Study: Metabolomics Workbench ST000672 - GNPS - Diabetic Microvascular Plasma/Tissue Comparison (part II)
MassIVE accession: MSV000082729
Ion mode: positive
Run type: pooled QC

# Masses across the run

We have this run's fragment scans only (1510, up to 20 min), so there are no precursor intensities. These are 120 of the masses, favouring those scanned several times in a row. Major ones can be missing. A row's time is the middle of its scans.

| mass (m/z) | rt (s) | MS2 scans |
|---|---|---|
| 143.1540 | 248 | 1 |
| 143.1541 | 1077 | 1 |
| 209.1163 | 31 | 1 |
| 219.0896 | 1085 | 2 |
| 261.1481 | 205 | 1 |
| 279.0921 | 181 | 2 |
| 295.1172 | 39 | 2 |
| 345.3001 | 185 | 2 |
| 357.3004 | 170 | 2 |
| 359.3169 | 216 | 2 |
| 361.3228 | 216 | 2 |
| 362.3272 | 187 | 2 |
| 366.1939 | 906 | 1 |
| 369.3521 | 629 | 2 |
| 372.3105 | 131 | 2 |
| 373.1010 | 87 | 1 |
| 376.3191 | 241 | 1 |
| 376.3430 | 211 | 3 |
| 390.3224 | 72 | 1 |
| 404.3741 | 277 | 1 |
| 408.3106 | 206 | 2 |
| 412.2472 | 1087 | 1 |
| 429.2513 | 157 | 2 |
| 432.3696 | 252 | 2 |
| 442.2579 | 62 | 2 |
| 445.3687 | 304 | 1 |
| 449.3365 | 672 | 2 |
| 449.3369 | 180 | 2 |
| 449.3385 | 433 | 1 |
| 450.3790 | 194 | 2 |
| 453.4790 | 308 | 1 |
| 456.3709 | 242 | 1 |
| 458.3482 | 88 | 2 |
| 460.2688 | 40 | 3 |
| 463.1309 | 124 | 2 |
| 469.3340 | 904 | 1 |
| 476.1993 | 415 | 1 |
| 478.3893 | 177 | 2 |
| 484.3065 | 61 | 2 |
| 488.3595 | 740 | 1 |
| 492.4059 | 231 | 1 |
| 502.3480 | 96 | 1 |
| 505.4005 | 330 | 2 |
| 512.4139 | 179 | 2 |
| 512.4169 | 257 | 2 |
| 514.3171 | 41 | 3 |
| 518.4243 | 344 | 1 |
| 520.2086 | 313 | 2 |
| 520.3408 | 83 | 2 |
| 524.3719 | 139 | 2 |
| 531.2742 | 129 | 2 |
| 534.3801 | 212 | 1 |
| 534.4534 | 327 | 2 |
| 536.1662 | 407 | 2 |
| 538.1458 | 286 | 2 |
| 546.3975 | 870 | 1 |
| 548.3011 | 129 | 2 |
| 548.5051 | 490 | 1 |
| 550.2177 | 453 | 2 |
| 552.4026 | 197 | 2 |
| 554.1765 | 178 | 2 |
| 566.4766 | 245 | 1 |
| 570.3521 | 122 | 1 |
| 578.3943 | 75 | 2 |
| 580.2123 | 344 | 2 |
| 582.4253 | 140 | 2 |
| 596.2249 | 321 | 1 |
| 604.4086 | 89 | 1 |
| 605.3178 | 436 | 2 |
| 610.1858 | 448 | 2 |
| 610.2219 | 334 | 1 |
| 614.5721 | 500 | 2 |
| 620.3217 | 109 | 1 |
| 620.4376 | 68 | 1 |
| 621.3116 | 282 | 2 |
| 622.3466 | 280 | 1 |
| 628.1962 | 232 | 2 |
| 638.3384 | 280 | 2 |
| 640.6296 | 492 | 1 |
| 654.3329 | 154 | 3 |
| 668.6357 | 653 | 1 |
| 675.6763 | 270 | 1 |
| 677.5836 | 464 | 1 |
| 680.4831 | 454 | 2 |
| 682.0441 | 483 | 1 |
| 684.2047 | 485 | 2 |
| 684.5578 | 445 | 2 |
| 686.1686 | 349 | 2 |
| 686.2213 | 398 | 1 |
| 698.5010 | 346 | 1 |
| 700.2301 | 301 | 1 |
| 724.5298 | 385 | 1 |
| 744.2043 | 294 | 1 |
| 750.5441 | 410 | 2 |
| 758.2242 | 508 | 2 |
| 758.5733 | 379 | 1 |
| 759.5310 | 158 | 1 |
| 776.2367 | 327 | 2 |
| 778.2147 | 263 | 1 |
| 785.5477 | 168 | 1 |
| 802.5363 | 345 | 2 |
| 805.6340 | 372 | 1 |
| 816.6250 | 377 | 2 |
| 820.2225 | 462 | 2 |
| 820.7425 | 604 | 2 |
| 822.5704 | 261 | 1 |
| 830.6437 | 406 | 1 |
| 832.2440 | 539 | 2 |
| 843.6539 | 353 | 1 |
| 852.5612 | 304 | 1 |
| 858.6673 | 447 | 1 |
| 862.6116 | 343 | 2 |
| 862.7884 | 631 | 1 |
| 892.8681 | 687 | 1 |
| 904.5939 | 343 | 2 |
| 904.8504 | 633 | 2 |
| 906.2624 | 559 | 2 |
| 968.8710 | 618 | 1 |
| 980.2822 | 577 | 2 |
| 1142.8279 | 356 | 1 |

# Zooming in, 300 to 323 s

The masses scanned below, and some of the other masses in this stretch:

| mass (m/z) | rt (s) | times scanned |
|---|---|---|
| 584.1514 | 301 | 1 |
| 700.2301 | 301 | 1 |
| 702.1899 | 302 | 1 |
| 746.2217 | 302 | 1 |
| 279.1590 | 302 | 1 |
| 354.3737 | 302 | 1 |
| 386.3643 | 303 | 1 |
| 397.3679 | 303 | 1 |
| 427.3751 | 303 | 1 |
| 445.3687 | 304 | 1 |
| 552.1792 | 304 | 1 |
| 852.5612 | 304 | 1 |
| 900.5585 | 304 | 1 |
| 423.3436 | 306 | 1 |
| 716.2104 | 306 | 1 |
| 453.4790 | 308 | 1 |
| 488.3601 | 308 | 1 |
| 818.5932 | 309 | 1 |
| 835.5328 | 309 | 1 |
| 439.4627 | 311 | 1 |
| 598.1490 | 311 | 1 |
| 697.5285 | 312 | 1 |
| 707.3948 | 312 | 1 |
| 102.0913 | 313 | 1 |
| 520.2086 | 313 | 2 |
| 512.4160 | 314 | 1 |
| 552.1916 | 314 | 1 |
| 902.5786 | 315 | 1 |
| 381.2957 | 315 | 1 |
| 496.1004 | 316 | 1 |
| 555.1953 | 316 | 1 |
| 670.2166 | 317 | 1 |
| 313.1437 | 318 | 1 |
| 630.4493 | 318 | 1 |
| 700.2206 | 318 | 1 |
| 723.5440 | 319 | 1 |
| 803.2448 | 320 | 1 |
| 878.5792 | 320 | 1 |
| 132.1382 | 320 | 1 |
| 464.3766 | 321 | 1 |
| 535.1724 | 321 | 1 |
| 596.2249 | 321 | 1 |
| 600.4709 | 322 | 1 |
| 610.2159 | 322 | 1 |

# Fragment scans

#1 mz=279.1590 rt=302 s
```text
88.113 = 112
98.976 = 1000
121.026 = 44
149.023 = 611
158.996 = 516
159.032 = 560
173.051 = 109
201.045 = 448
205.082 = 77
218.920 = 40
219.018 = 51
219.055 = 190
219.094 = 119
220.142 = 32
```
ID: Likely calcium adduct ion: CaC10H27N2O4+. Confidence 0.73.

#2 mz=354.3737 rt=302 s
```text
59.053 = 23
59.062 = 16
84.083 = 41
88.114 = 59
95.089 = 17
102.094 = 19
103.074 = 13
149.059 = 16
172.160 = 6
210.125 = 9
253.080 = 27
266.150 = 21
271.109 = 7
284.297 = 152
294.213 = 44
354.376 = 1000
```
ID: Likely formula C23H47NO ([M+H]+, ion C23H48NO+).

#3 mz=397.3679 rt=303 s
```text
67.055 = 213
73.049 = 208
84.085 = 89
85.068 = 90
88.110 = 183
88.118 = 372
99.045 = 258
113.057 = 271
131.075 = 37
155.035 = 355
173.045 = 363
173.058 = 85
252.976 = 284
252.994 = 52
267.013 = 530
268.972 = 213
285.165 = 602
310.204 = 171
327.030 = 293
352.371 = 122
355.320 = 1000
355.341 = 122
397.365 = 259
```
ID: Precursor loses C3H6 to 355.320. By mass alone: 67.055 C5H7+. No confident formula. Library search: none.

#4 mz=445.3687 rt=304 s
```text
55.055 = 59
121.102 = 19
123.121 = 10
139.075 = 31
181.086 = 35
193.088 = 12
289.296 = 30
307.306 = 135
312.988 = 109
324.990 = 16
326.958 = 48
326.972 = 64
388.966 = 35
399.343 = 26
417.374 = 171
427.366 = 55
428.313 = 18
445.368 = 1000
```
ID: Tentative composition C29H49O3+.

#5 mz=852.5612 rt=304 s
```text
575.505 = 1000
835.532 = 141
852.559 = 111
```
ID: Likely formula C43H79O13P ([M+NH4]+, ion C43H83NO13P+). Confidence 0.97.
Fragment ions:
852.559 = C43H83NO13P+ precursor
835.532 = C43H80O13P+
575.505 = C37H67O4+

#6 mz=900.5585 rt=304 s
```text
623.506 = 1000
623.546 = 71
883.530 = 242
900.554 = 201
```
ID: Likely formula C47H79O13P ([M+NH4]+, ion C47H83NO13P+). Confidence 0.79.

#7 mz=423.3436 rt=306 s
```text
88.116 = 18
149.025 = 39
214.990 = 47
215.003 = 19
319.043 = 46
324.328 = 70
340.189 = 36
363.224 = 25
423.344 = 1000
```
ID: Tentative composition C24H48NaO4+. Another ion of the same compound would help confirm this.

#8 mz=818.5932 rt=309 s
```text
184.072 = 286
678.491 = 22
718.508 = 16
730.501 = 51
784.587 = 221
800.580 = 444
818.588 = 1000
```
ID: A weak lead: PC 36:2;O2, C44H84NO10P, [M+H]+.

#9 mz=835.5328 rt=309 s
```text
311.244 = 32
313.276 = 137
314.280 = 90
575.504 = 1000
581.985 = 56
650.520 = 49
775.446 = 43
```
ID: Appears at about the same time as scan 5, and the two masses fit one molecule, C43H79O13P, as [M+NH4]+ there and [M+H]+ here. The ion is then C43H80O13P+.
Fragment ions:
575.504 = C37H67O4+
313.276 = C19H37O3+

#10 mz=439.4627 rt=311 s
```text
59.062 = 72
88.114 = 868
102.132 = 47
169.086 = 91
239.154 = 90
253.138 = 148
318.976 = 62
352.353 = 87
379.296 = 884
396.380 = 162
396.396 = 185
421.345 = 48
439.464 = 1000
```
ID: The ion is C28H59N2O+. This scan alone may not settle the call.

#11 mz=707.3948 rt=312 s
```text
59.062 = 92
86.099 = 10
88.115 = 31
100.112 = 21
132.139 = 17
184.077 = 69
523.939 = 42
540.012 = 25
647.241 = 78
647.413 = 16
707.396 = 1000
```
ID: By mass alone: 132.139 C7H18NO+, 100.112 C6H14N+. No confident formula. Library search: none.

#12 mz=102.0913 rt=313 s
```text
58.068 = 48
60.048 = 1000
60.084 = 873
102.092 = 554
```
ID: Tentative composition C5H12NO+.

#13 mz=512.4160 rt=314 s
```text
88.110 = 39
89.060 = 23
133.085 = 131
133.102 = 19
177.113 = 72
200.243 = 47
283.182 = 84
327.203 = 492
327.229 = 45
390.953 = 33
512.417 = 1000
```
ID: Tentative composition C26H58NO8+. This scan alone may not settle the call. Confidence 0.76.
Candidates for C26H54O8 [M+NH4]+, with the chance of each:
Dodecylheptaglycol, CCCCCCCCCCCCOCCOCCOCCOCCOCCOCCOCCO, p=0.11
CCCCCCCCCCC(C)OCCOCCOCCOCCOCCOCCOCCO (in silico), p=0.03
something else, p=0.86
Fragment ions:
512.417 = C26H58NO8+ precursor
327.203 = C14H31O8+
177.113 = C8H17O4+
89.060 = C4H9O2+

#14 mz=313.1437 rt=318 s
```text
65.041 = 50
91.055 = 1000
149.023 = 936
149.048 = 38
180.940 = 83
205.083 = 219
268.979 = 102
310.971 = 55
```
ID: The ion is C19H21O4+. This scan alone may not settle the call.

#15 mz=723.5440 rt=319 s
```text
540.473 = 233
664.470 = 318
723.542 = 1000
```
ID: A weak lead: SM 34:2;O2, C39H77N2O6P, [M+Na]+. Confidence 0.55.
Fragment ions:
723.542 = C39H77N2NaO6P+ precursor
664.470 = C36H68NNaO6P+

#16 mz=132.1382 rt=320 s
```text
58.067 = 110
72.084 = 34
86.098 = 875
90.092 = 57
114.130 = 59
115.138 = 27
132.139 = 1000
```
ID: Likely formula C7H17NO ([M+H]+, ion C7H18NO+). Confidence 0.78. Class: Organonitrogen compounds.
Candidates for C7H17NO [M+H]+, with the chance of each:
N-methyl-N-propylpropan-1-amine oxide, CCC[N+](C)([O-])CCC (in silico), p=0.13
something else, p=0.87
Fragment ions:
132.139 = C7H18NO+ precursor
90.092 = C4H12NO+
86.098 = C5H12N+

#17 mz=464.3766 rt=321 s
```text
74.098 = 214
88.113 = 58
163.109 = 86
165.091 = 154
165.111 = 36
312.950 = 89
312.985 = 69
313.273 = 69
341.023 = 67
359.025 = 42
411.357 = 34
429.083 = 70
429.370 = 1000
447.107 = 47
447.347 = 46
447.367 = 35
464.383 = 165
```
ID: By mass alone: 88.113 C5H14N+, 74.098 C4H12N+. No confident formula. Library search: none.

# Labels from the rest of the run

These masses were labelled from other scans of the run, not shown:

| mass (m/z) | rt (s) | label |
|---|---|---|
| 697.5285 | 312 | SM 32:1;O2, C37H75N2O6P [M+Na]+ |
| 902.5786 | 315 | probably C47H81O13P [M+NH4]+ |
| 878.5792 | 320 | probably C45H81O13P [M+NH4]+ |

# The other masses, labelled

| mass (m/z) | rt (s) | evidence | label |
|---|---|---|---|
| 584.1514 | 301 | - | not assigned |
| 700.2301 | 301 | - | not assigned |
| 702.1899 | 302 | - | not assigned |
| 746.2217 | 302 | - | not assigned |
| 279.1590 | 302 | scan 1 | probably a calcium adduct ion |
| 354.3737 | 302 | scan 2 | probably C23H47NO [M+H]+ |
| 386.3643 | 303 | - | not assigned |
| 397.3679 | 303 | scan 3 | not assigned |
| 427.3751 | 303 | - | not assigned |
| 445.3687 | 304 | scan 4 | tentatively C29H49O3+ |
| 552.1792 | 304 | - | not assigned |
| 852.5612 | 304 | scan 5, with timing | probably [M+NH4]+ of the molecule that gives 835.5328 (C43H79O13P) |
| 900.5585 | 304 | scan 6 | probably C47H79O13P [M+NH4]+ |
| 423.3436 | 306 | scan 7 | tentatively C24H48NaO4+ |
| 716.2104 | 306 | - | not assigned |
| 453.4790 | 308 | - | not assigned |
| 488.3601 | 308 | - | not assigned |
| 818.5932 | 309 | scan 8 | tentatively PC 36:2;O2, C44H84NO10P [M+H]+ |
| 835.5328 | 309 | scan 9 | probably C43H79O13P [M+H]+ |
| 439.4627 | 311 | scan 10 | probably C28H59N2O+ |
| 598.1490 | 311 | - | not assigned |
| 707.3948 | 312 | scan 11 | not assigned |
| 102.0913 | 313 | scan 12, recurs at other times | tentatively C5H12NO+ (perhaps background, or a peak's tail) |
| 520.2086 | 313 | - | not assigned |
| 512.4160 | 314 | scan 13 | tentatively C26H58NO8+ |
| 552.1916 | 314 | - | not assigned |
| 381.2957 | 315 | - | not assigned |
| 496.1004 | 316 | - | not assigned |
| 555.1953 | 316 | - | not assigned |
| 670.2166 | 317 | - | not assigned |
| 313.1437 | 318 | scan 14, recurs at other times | probably C19H21O4+ (perhaps background, or a peak's tail) |
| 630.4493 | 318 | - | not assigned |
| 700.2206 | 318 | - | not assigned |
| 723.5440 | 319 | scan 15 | tentatively SM 34:2;O2, C39H77N2O6P [M+Na]+ |
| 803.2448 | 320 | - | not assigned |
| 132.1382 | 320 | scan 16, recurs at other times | probably C7H17NO [M+H]+ (perhaps background, or a peak's tail) |
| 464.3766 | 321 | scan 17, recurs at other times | not assigned (perhaps background, or a peak's tail) |
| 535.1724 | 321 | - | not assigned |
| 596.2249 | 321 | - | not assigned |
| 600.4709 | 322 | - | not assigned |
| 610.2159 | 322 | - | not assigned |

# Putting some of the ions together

- At 309 s, 2 masses probably come from one molecule, C43H79O13P: 835.5328 [M+H]+ and 852.5612 [M+NH4]+.